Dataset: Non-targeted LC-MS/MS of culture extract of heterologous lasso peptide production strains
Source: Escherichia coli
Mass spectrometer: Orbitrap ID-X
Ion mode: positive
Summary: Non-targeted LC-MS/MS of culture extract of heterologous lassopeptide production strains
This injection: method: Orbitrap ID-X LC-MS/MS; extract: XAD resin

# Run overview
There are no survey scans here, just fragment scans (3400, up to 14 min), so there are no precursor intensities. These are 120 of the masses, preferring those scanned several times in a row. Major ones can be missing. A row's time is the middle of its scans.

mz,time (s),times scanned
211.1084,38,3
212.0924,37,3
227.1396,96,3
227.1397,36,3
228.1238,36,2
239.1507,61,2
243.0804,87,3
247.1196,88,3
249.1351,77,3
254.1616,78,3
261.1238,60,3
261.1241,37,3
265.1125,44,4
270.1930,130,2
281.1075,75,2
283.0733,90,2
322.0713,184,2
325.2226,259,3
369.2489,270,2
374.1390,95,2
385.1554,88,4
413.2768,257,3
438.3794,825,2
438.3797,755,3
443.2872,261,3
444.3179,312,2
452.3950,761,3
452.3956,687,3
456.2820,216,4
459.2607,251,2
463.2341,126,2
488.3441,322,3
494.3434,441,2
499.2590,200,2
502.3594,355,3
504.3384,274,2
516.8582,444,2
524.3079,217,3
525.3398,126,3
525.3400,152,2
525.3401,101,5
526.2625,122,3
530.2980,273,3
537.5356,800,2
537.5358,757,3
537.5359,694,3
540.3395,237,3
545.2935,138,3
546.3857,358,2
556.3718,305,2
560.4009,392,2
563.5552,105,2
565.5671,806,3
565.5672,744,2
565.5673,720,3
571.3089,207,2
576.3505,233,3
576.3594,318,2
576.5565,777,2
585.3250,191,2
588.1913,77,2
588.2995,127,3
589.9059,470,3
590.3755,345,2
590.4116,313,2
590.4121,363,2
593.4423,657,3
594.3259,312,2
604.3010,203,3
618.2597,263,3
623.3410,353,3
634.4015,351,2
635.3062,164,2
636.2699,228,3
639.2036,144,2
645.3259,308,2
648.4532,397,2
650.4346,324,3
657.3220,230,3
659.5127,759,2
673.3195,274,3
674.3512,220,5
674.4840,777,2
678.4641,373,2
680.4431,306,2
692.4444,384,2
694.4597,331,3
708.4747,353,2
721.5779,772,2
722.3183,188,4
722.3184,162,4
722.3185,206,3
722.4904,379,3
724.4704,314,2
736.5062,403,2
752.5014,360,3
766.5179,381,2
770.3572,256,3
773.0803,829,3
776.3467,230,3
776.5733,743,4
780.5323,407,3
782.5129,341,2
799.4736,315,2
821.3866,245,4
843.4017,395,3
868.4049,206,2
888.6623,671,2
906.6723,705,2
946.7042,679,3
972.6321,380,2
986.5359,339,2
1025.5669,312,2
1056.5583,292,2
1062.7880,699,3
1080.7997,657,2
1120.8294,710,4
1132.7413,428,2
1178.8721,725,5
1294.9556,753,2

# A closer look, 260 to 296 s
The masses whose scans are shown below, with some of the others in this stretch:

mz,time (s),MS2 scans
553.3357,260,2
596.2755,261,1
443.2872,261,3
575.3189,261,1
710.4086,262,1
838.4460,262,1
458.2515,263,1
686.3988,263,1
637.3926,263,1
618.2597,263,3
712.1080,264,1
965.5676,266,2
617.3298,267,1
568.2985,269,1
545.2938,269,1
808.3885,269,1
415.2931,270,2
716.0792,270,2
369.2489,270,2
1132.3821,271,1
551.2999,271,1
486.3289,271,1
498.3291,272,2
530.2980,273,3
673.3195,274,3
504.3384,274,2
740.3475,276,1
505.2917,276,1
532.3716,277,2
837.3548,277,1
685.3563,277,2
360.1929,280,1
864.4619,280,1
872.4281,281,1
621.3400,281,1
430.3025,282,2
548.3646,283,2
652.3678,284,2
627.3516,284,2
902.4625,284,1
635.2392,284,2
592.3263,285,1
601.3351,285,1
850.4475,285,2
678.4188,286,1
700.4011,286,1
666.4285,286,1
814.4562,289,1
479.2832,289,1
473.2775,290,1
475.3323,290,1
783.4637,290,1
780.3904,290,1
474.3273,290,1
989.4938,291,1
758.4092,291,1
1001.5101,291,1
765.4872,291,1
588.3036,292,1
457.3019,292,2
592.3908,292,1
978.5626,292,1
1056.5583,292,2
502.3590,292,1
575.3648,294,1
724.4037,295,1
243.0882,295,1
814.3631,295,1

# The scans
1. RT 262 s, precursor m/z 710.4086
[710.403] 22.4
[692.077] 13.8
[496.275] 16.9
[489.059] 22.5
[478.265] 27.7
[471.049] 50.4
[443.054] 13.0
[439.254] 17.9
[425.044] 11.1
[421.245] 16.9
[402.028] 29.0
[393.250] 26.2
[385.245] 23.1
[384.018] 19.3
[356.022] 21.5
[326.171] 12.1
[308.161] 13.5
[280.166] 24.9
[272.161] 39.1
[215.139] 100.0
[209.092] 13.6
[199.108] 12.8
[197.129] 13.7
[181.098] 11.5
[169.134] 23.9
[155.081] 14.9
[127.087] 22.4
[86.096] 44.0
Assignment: Tentatively CC(C)CC(NC(=O)C(NC(=O)C1CCCN1C(=O)C(N)CCC(=O)O)C(C)C)C(=O)NCC(=O)N1CCCC1C(=O)NC(C(=O)O)C(C)C or a related isomer (C33H55N7O10, [M+H]+). Confidence 0.57.
Fragment ions:
- m/z 710.403 C33H56N7O10+ precursor
- m/z 496.275 C23H38N5O7+
- m/z 356.022 C9H6N7O9+
- m/z 326.171 C15H24N3O5+
- m/z 280.166 C14H22N3O3+
- m/z 215.139 C10H19N2O3+
- m/z 209.092 C10H13N2O3+
- m/z 199.108 C9H15N2O3+
- m/z 197.129 C10H17N2O2+
- m/z 181.098 C9H13N2O2+
- m/z 169.134 C9H17N2O+
- m/z 155.081 C7H11N2O2+
- m/z 127.087 C6H11N2O+
- m/z 86.096 C5H12N+

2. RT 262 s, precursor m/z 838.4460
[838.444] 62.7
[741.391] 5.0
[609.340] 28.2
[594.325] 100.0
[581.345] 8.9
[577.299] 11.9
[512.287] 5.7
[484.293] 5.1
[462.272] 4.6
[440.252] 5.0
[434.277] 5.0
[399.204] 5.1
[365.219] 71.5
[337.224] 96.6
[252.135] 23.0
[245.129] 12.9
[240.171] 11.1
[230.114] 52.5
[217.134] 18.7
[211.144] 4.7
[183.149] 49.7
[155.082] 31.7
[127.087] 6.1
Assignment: Tentatively CCC(C)C(NC(=O)C1CCCN1C(=O)CNC(=O)C1CCCN1C(=O)C(Cc1ccccc1)NC(=O)C1CCCN1)C(=O)N1CCCC1C(=O)NC(CC(N)=O)C(=O)O or a related isomer (C41H59N9O10, [M+H]+). Confidence 0.50. Class: Peptidomimetics.
Fragment ions:
- m/z 838.444 C41H60N9O10+ precursor
- m/z 741.391 C36H53N8O9+ (loss of C5H7NO)
- m/z 594.325 C27H44N7O8+
- m/z 337.224 C17H29N4O3+
- m/z 252.135 C12H18N3O3+
- m/z 245.129 C14H17N2O2+
- m/z 240.171 C12H22N3O2+
- m/z 217.134 C13H17N2O+
- m/z 211.144 C11H19N2O2+
- m/z 183.149 C10H19N2O+
- m/z 155.082 C7H11N2O2+
- m/z 127.087 C6H11N2O+

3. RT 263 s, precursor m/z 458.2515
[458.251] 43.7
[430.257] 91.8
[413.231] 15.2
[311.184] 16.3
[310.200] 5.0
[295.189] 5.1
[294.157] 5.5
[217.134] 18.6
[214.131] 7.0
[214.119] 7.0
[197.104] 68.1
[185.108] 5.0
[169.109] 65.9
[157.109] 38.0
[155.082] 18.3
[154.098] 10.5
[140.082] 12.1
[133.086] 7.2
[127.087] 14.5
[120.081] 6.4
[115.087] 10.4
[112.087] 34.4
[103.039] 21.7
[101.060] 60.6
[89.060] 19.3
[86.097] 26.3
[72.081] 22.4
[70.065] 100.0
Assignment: Tentative composition C22H32N7O4+. Confidence 0.80.
Chance of each structure for C22H31N7O4 [M+H]+:
- 0.08 N=C(N)NCCCC1NC(=O)CNC(=O)C2CCCN2C(=O)C(Cc2ccccc2)NC1=O (in silico)
- 0.04 N=C(N)NCCCC1NC(=O)C(Cc2ccccc2)NC(=O)C2CCCN2C(=O)CNC1=O (in silico)
- 0.88 something else
Fragment ions:
- m/z 458.251 C22H32N7O4+ precursor
- m/z 430.257 C21H32N7O3+ (loss of CO)
- m/z 413.231 C21H29N6O3+ (loss of CH3NO)
- m/z 311.184 C13H23N6O3+
- m/z 310.200 C13H24N7O2+
- m/z 294.157 C13H20N5O3+
- m/z 217.134 C13H17N2O+
- m/z 214.119 C9H16N3O3+
- m/z 197.104 C8H13N4O2+
- m/z 185.108 C12H13N2+
- m/z 169.109 C7H13N4O+
- m/z 157.109 C6H13N4O+
- m/z 155.082 C7H11N2O2+
- m/z 154.098 C7H12N3O+
- m/z 140.082 C6H10N3O+
- m/z 127.087 C6H11N2O+
- m/z 120.081 C8H10N+
- m/z 115.087 C5H11N2O+
- m/z 112.087 C5H10N3+
- m/z 103.039 C4H7O3+
- m/z 101.060 C5H9O2+
- m/z 86.097 C5H12N+
- m/z 72.081 C4H10N+
- m/z 70.065 C4H8N+

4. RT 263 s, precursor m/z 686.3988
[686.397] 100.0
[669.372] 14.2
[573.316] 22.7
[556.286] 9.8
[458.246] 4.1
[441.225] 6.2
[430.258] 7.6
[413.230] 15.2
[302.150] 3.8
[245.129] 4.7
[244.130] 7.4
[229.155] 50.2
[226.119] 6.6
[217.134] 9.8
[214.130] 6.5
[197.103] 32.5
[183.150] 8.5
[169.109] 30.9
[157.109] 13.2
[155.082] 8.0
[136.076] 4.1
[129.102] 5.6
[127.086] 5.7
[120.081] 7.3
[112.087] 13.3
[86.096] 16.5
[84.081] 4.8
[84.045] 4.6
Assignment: Tentatively CCC(C)C(NC(=O)C1CCCN1C(=O)C(Cc1ccccc1)NC(=O)C1CCCN1C(=O)CNC(=O)C(N)CCCNC(=N)N)C(=O)O or a related isomer (C33H51N9O7, [M+H]+). Confidence 0.67. Class: Polypeptides.
Fragment ions:
- m/z 686.397 C33H52N9O7+ precursor
- m/z 669.372 C33H49N8O7+ (loss of NH3)
- m/z 556.286 C27H38N7O6+
- m/z 458.246 C17H32N9O6+
- m/z 441.225 C22H29N6O4+
- m/z 302.150 C16H20N3O3+
- m/z 245.129 C14H17N2O2+
- m/z 229.155 C11H21N2O3+
- m/z 226.119 C10H16N3O3+
- m/z 217.134 C13H17N2O+
- m/z 214.130 C8H16N5O2+
- m/z 197.103 C8H13N4O2+
- m/z 183.150 C10H19N2O+
- m/z 169.109 C7H13N4O+
- m/z 157.109 C6H13N4O+
- m/z 155.082 C7H11N2O2+
- m/z 136.076 C8H10NO+
- m/z 129.102 C6H13N2O+
- m/z 127.086 C6H11N2O+
- m/z 120.081 C8H10N+
- m/z 112.087 C5H10N3+
- m/z 86.096 C5H12N+
- m/z 84.081 C5H10N+
- m/z 84.045 C4H6NO+

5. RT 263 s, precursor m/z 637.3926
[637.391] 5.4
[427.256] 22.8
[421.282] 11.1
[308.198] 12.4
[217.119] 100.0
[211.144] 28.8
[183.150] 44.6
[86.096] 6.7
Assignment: Tentative composition C28H59O15+. What was isolated is the M+2 isotope of that ion.

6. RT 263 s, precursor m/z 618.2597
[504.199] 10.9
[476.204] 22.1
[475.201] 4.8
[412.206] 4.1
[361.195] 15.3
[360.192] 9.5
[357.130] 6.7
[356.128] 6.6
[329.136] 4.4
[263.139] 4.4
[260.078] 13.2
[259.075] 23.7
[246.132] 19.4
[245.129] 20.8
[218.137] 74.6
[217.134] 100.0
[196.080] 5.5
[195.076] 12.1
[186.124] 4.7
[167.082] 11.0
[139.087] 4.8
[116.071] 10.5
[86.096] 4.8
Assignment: C29H40N5O8S+; most likely C29H39N5O8S as [M+H]+. No structure assigned. A better scan would help confirm this. Confidence 0.85.
Chance of each structure for C29H39N5O8S [M+H]+:
- 0.10 CS(=O)CCC(NC(=O)C1CCC(=O)N1)C(=O)N1CCCC1C(=O)NC(Cc1ccccc1)C(=O)N1CCCC1C(=O)O (in silico)
- 0.90 something else
Fragment ions:
- m/z 504.199 C27H28N4O6+•
- m/z 476.204 C23H30N3O8+
- m/z 475.201 C23H31N4O5S+
- m/z 357.130 C15H21N2O8+
- m/z 356.128 C15H22N3O5S+
- m/z 263.139 C14H19N2O3+
- m/z 246.132 C15H20NS+
- m/z 245.129 C14H17N2O2+
- m/z 217.134 C13H17N2O+
- m/z 195.076 C9H11N2O3+
- m/z 186.124 C8H16N3O2+
- m/z 167.082 C8H11N2O2+
- m/z 139.087 C7H11N2O+
- m/z 116.071 C5H10NO2+
- m/z 86.096 C5H12N+

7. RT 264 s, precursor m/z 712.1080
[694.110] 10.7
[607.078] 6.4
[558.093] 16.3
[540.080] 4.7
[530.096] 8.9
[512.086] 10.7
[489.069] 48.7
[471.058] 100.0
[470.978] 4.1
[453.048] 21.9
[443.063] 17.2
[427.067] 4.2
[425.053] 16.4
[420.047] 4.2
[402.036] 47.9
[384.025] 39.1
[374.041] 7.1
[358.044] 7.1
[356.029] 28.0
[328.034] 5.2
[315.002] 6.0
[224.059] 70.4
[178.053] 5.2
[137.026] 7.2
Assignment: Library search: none. Candidate ion formulas, none certain: C20H31N3O23P+, score 0.16.

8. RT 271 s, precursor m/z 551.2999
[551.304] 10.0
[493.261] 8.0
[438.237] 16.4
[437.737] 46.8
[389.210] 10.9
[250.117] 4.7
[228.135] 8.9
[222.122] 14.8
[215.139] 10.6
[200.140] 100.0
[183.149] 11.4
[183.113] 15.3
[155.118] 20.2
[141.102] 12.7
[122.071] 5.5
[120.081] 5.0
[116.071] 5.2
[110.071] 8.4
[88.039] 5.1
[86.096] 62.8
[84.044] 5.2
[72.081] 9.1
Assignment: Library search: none. No formula scored well. Fragments with one fitting formula: 155.118 C8H15N2O+, 141.102 C7H13N2O+, 122.071 C6H8N3+, 116.071 C5H10NO2+, 110.071 C5H8N3+, 88.039 C3H6NO2+, 86.096 C5H12N+, 84.044 C4H6NO+, 72.081 C4H10N+.

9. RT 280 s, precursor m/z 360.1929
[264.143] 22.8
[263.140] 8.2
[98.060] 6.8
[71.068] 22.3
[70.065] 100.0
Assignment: Tentatively Pro-Pro-Phe, O=C(O)C(Cc1ccccc1)NC(=O)C1CCCN1C(=O)C1CCCN1 or a related isomer (C19H25N3O4, [M+H]+). Confidence 0.52.
Chance of each structure for C19H25N3O4 [M+H]+:
- 0.32 Pro-Pro-Phe, O=C(O)C(Cc1ccccc1)NC(=O)C1CCCN1C(=O)C1CCCN1
- 0.04 Pro-Phe-Pro, O=C(NC(Cc1ccccc1)C(=O)N1CCCC1C(=O)O)C1CCCN1
- 0.64 something else
Fragment ions:
- m/z 263.140 C14H19N2O3+ (loss of C5H7NO)
- m/z 98.060 C5H8NO+
- m/z 70.065 C4H8N+

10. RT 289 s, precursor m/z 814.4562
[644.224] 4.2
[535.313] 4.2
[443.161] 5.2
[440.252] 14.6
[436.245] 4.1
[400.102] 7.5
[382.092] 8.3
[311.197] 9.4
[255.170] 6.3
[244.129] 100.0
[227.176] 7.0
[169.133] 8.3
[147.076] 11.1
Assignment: C37H64N7O13+; most likely C37H63N7O13 as [M+H]+. No structure assigned. Confidence 0.75.
Fragment ions:
- m/z 382.092 C20H16NO7+
- m/z 255.170 C13H23N2O3+
- m/z 244.129 C10H18N3O4+
- m/z 227.176 C12H23N2O2+
- m/z 169.133 C9H17N2O+
- m/z 147.076 C5H11N2O3+

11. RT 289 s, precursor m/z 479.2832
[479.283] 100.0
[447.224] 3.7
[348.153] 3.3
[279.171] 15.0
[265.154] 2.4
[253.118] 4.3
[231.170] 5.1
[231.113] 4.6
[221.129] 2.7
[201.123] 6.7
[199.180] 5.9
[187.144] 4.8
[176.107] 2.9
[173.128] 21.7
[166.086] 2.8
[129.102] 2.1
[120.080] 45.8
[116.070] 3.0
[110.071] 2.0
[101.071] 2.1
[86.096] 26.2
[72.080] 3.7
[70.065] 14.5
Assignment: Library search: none. No formula scored well. Fragments with one fitting formula: 120.080 C8H10N+, 116.070 C5H10NO2+, 86.096 C5H12N+, 72.080 C4H10N+, 70.065 C4H8N+.

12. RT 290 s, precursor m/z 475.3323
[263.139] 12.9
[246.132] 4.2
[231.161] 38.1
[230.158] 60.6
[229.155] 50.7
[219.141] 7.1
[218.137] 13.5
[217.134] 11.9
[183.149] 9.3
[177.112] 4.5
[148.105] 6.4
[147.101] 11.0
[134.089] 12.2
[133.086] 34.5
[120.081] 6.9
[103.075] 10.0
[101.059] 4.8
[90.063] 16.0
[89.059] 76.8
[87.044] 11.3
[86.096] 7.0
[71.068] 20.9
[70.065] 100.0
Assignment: Tentative composition C21H48NO10+. What was isolated is the M+1 isotope of that ion. Confidence 0.89.

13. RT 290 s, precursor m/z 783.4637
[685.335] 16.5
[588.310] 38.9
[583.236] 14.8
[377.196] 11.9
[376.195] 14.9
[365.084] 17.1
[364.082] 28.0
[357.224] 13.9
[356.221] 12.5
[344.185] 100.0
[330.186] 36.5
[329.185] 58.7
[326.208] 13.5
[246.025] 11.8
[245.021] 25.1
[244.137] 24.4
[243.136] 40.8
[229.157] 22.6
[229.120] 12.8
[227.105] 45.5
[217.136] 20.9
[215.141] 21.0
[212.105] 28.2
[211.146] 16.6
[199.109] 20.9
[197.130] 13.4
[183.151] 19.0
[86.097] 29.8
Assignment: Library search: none. No formula scored well. Fragments with one fitting formula: 86.097 C5H12N+.

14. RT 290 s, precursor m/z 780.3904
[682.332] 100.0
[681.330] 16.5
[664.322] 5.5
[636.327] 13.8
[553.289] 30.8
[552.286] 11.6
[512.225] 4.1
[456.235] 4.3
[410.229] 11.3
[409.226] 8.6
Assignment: C37H55N7NaO10+; most likely C37H55N7O10 as [M+Na]+. No structure assigned. Confidence 0.86. Class: Carboxylic acids and derivatives. A better scan would help confirm this.
Chance of each structure for C37H55N7O10 [M+Na]+:
- 0.17 CC(NC(=O)C(N)C(C)C)C(=O)N1CCCC1C(=O)NC(Cc1ccccc1)C(=O)N1CCCC1C(=O)NC(CCC(=O)O)C(=O)NC(C(=O)O)C(C)C (in silico)
- 0.83 something else
Fragment ions:
- m/z 552.286 C34H38N3O4+

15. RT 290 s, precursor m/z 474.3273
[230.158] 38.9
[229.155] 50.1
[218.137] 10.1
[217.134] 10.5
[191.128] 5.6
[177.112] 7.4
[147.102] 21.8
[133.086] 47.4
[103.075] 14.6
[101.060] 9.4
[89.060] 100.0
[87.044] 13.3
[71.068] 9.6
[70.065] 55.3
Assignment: Ion formula C21H48NO10+; adduct and structure open. A better scan would help confirm this. Confidence 0.93.
Fragment ions:
- m/z 191.128 C9H19O4+
- m/z 177.112 C8H17O4+
- m/z 147.102 C7H15O3+
- m/z 103.075 C5H11O2+
- m/z 101.060 C5H9O2+
- m/z 89.060 C4H9O2+
- m/z 87.044 C4H7O2+

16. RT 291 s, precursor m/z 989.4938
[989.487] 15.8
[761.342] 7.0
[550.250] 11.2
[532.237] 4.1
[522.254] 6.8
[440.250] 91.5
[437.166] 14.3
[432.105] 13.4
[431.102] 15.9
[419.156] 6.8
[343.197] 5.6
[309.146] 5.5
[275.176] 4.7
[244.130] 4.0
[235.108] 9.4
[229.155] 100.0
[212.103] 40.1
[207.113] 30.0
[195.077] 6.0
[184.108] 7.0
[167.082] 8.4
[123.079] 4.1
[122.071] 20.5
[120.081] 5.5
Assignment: C45H69N10O15+; most likely C45H68N10O15 as [M+H]+. No structure assigned. Confidence 0.83.
Fragment ions:
- m/z 989.487 C45H69N10O15+ precursor
- m/z 275.176 C16H23N2O2+
- m/z 235.108 C12H15N2O3+
- m/z 229.155 C11H21N2O3+
- m/z 212.103 C9H14N3O3+
- m/z 207.113 C11H15N2O2+
- m/z 195.077 C9H11N2O3+
- m/z 184.108 C8H14N3O2+
- m/z 167.082 C8H11N2O2+
- m/z 122.071 C6H8N3+
- m/z 120.081 C8H10N+

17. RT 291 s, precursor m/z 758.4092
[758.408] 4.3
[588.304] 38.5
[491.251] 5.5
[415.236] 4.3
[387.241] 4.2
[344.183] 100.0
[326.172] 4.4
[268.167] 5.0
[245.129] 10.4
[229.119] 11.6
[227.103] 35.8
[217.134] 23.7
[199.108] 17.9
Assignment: Appears at about the same time as scan 14, and the two masses fit one molecule, C37H55N7O10, as [M+Na]+ there and [M+H]+ here. That would make the ion C37H56N7O10+.
Chance of each structure for C37H55N7O10 [M+H]+:
- 0.22 CC(NC(=O)C(N)C(C)C)C(=O)N1CCCC1C(=O)NC(Cc1ccccc1)C(=O)N1CCCC1C(=O)NC(CCC(=O)O)C(=O)NC(C(=O)O)C(C)C (in silico)
- 0.78 something else
Fragment ions:
- m/z 758.408 C37H56N7O10+ precursor
- m/z 588.304 C29H42N5O8+
- m/z 491.251 C24H35N4O7+
- m/z 268.167 C13H22N3O3+
- m/z 245.129 C14H17N2O2+
- m/z 217.134 C13H17N2O+
- m/z 199.108 C9H15N2O3+

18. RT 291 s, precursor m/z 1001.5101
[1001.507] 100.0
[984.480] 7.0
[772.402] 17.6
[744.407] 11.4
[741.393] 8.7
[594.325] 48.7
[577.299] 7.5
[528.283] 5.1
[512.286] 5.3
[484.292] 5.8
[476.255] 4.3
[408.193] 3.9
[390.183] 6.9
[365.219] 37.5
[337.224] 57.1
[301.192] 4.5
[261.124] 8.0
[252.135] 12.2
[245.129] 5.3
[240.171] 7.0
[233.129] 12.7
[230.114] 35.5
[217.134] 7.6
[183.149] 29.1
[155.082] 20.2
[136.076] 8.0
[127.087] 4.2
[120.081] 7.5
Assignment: Tentatively CCC(C)C(NC(=O)C1CCCN1C(=O)CNC(=O)C1CCCN1C(=O)C(Cc1ccccc1)NC(=O)C1CCCN1C(=O)C(N)Cc1ccc(O)cc1)C(=O)N1CCCC1C(=O)NC(CC(N)=O)C(=O)O or a related isomer (C50H68N10O12, [M+H]+). Confidence 0.51. Class: Carboxylic acids and derivatives.
Chance of each structure for C50H68N10O12 [M+H]+:
- 0.38 CCC(C)C(NC(=O)C1CCCN1C(=O)CNC(=O)C1CCCN1C(=O)C(Cc1ccccc1)NC(=O)C1CCCN1C(=O)C(N)Cc1ccc(O)cc1)C(=O)N1CCCC1C(=O)NC(CC(N)=O)C(=O)O
- 0.62 something else
Fragment ions:
- m/z 1001.507 C50H69N10O12+ precursor
- m/z 984.480 C50H66N9O12+ (loss of NH3)
- m/z 337.224 C17H29N4O3+
- m/z 301.192 C18H25N2O2+
- m/z 261.124 C14H17N2O3+
- m/z 252.135 C12H18N3O3+
- m/z 245.129 C14H17N2O2+
- m/z 240.171 C12H22N3O2+
- m/z 233.129 C13H17N2O2+
- m/z 217.134 C13H17N2O+
- m/z 183.149 C10H19N2O+
- m/z 155.082 C7H11N2O2+
- m/z 136.076 C8H10NO+
- m/z 127.087 C6H11N2O+
- m/z 120.081 C8H10N+

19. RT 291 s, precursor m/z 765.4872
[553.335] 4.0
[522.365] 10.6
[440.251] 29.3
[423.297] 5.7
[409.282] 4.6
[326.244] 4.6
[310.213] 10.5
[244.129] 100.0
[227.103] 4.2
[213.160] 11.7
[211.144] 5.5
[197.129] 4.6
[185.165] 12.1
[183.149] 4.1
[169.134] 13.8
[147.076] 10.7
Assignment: C37H65N8O9+; most likely C37H64N8O9 as [M+H]+. No structure assigned. Confidence 0.76.
Fragment ions:
- m/z 553.335 C26H45N6O7+
- m/z 440.251 C20H34N5O6+
- m/z 326.244 C17H32N3O3+
- m/z 310.213 C16H28N3O3+
- m/z 244.129 C10H18N3O4+
- m/z 227.103 C10H15N2O4+
- m/z 213.160 C11H21N2O2+
- m/z 211.144 C11H19N2O2+
- m/z 197.129 C10H17N2O2+
- m/z 185.165 C10H21N2O+
- m/z 183.149 C10H19N2O+
- m/z 169.134 C9H17N2O+
- m/z 147.076 C5H11N2O3+

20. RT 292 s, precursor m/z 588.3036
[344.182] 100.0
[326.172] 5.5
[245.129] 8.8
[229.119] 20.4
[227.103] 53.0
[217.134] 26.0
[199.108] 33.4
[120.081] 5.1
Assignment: C29H42N5O8+; most likely C29H41N5O8 as [M+H]+. No structure assigned. Confidence 0.79.
Chance of each structure for C29H41N5O8 [M+H]+:
- 0.22 CC(C)C(NC(=O)C(CCC(=O)O)NC(=O)C1CCCN1C(=O)C(Cc1ccccc1)NC(=O)C1CCCN1)C(=O)O (in silico)
- 0.78 something else
Fragment ions:
- m/z 344.182 C15H26N3O6+
- m/z 326.172 C15H24N3O5+
- m/z 245.129 C14H17N2O2+
- m/z 229.119 C10H17N2O4+
- m/z 227.103 C10H15N2O4+
- m/z 217.134 C13H17N2O+
- m/z 199.108 C9H15N2O3+
- m/z 120.081 C8H10N+

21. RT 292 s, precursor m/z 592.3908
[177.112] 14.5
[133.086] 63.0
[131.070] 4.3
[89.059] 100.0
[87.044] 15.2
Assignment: C26H58NO13+; most likely C26H54O13 as [M+NH4]+. No structure assigned. Confidence 0.76.
Chance of each structure for C26H54O13 [M+NH4]+:
- 0.43 CCOCCOCCOCCOCCOCCOCCOCCOCCOCCOCCOCCOCCO
- 0.05 OCCOCCOCCOCCOCCOCCCCOCCOCCOCCOCCOCCOCCO
- 0.52 something else
Fragment ions:
- m/z 177.112 C8H17O4+
- m/z 131.070 C6H11O3+
- m/z 89.059 C4H9O2+
- m/z 87.044 C4H7O2+

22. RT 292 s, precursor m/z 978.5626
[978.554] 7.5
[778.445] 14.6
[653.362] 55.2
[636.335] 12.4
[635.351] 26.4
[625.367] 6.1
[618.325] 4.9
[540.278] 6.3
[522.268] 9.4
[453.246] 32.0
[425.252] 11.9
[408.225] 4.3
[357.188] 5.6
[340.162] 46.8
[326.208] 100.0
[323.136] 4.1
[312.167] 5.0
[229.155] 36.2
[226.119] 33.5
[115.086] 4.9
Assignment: C45H76N11O13+; most likely C45H75N11O13 as [M+H]+. No structure assigned. Confidence 0.78.
Fragment ions:
- m/z 978.554 C45H76N11O13+ precursor
- m/z 229.155 C11H21N2O3+
- m/z 226.119 C10H16N3O3+
- m/z 115.086 C5H11N2O+

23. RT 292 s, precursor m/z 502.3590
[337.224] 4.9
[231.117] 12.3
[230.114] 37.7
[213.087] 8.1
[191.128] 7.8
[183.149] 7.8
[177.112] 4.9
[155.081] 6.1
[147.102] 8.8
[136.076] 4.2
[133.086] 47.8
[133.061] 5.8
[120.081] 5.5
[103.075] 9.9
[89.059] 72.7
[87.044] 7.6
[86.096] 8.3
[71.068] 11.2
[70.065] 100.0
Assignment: Tentative composition C23H52NO10+. A better scan would help confirm this. Confidence 0.90.
Fragment ions:
- m/z 191.128 C9H19O4+
- m/z 177.112 C8H17O4+
- m/z 147.102 C7H15O3+
- m/z 103.075 C5H11O2+
- m/z 89.059 C4H9O2+
- m/z 87.044 C4H7O2+

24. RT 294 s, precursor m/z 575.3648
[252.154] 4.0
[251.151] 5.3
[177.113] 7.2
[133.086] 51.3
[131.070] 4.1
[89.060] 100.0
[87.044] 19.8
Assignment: Appears at about the same time as scan 21, and together they fit one molecule, C26H54O13, as [M+NH4]+ there and [M+H]+ here. Tentatively OCCOCCOCCOCCOCCOCCCCOCCOCCOCCOCCOCCOCCO or a related isomer (C26H54O13, [M+H]+). Confidence 0.51. Class: Organooxygen compounds.
Fragment ions:
- m/z 177.113 C8H17O4+
- m/z 131.070 C6H11O3+
- m/z 89.060 C4H9O2+
- m/z 87.044 C4H7O2+

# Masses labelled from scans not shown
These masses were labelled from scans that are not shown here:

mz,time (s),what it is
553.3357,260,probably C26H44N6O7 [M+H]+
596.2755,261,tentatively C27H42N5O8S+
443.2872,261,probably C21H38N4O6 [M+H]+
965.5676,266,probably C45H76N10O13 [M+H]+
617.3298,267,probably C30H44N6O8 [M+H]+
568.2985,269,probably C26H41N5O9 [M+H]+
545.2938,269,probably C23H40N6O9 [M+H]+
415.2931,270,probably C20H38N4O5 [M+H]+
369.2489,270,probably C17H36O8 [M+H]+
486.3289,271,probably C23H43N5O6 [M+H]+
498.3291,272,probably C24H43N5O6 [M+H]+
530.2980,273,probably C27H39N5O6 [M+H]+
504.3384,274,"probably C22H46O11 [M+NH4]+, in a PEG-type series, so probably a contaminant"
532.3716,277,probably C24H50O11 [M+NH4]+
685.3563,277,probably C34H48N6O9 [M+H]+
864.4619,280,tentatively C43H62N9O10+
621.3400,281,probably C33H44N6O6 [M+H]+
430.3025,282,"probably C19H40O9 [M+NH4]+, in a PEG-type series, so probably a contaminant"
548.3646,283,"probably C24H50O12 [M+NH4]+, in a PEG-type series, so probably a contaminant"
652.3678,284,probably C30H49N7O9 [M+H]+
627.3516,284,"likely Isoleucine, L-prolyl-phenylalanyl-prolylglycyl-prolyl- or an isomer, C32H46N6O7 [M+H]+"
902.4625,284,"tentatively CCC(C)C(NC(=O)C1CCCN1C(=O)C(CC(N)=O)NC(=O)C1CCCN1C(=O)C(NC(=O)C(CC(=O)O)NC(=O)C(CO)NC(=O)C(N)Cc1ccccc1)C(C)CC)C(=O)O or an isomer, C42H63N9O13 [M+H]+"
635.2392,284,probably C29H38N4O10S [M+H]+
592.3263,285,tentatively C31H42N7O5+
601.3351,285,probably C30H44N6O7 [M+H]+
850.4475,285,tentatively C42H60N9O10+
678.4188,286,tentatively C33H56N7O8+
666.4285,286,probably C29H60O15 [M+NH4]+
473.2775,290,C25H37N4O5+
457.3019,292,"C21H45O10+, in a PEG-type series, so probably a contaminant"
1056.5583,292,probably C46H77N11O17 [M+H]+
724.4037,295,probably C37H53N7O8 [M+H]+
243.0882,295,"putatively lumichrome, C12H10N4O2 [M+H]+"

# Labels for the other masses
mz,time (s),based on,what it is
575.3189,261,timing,probably [M+Na]+ of the molecule that gives 553.3357 (C26H44N6O7)
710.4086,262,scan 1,"tentatively CC(C)CC(NC(=O)C(NC(=O)C1CCCN1C(=O)C(N)CCC(=O)O)C(C)C)C(=O)NCC(=O)N1CCCC1C(=O)NC(C(=O)O)C(C)C or an isomer, C33H55N7O10 [M+H]+"
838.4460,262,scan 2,"tentatively CCC(C)C(NC(=O)C1CCCN1C(=O)CNC(=O)C1CCCN1C(=O)C(Cc1ccccc1)NC(=O)C1CCCN1)C(=O)N1CCCC1C(=O)NC(CC(N)=O)C(=O)O or an isomer, C41H59N9O10 [M+H]+"
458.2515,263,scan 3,tentatively C22H32N7O4+
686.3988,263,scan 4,"tentatively CCC(C)C(NC(=O)C1CCCN1C(=O)C(Cc1ccccc1)NC(=O)C1CCCN1C(=O)CNC(=O)C(N)CCCNC(=N)N)C(=O)O or an isomer, C33H51N9O7 [M+H]+"
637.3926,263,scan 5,perhaps an isotope peak of C28H59O15+
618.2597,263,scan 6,probably C29H39N5O8S [M+H]+
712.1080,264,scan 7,unknown
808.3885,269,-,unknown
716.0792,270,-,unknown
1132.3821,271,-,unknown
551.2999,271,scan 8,unknown
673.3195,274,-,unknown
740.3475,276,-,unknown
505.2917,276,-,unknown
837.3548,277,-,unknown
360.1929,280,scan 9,"tentatively Pro-Pro-Phe or an isomer, C19H25N3O4 [M+H]+"
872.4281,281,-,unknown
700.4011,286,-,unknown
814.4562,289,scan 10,probably C37H63N7O13 [M+H]+
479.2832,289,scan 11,unknown
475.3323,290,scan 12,perhaps an isotope peak of C21H48NO10+
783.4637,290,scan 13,unknown
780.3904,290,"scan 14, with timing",probably [M+Na]+ of the molecule that gives 758.4092 (C37H55N7O10)
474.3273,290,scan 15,"probably C21H48NO10+, in a PEG-type series, so probably a contaminant"
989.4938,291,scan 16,probably C45H68N10O15 [M+H]+
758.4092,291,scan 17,probably C37H55N7O10 [M+H]+
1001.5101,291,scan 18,"tentatively CCC(C)C(NC(=O)C1CCCN1C(=O)CNC(=O)C1CCCN1C(=O)C(Cc1ccccc1)NC(=O)C1CCCN1C(=O)C(N)Cc1ccc(O)cc1)C(=O)N1CCCC1C(=O)NC(CC(N)=O)C(=O)O or an isomer, C50H68N10O12 [M+H]+"
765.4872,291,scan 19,probably C37H64N8O9 [M+H]+
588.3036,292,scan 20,probably C29H41N5O8 [M+H]+
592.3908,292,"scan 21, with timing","probably [M+NH4]+ of the molecule that gives 575.3648 (tentatively OCCOCCOCCOCCOCCOCCCCOCCOCCOCCOCCOCCOCCO or an isomer), usually a lab contaminant"
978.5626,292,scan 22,probably C45H75N11O13 [M+H]+
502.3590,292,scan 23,"tentatively C23H52NO10+, in a PEG-type series, so probably a contaminant"
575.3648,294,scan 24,"tentatively OCCOCCOCCOCCOCCOCCCCOCCOCCOCCOCCOCCOCCO or an isomer, C26H54O13 [M+H]+, usually a lab contaminant"
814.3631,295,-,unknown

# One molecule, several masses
- At 260 s, 2 masses probably come from one molecule, C26H44N6O7: 553.3357 [M+H]+ and 575.3189 [M+Na]+.
- At 291 s, 2 masses probably come from one molecule, C37H55N7O10: 758.4092 [M+H]+ and 780.3904 [M+Na]+.
- At 294 s, 2 masses probably come from one molecule, tentatively OCCOCCOCCOCCOCCOCCCCOCCOCCOCCOCCOCCOCCO or an isomer (C26H54O13), usually a lab contaminant: 575.3648 [M+H]+ and 592.3908 [M+NH4]+.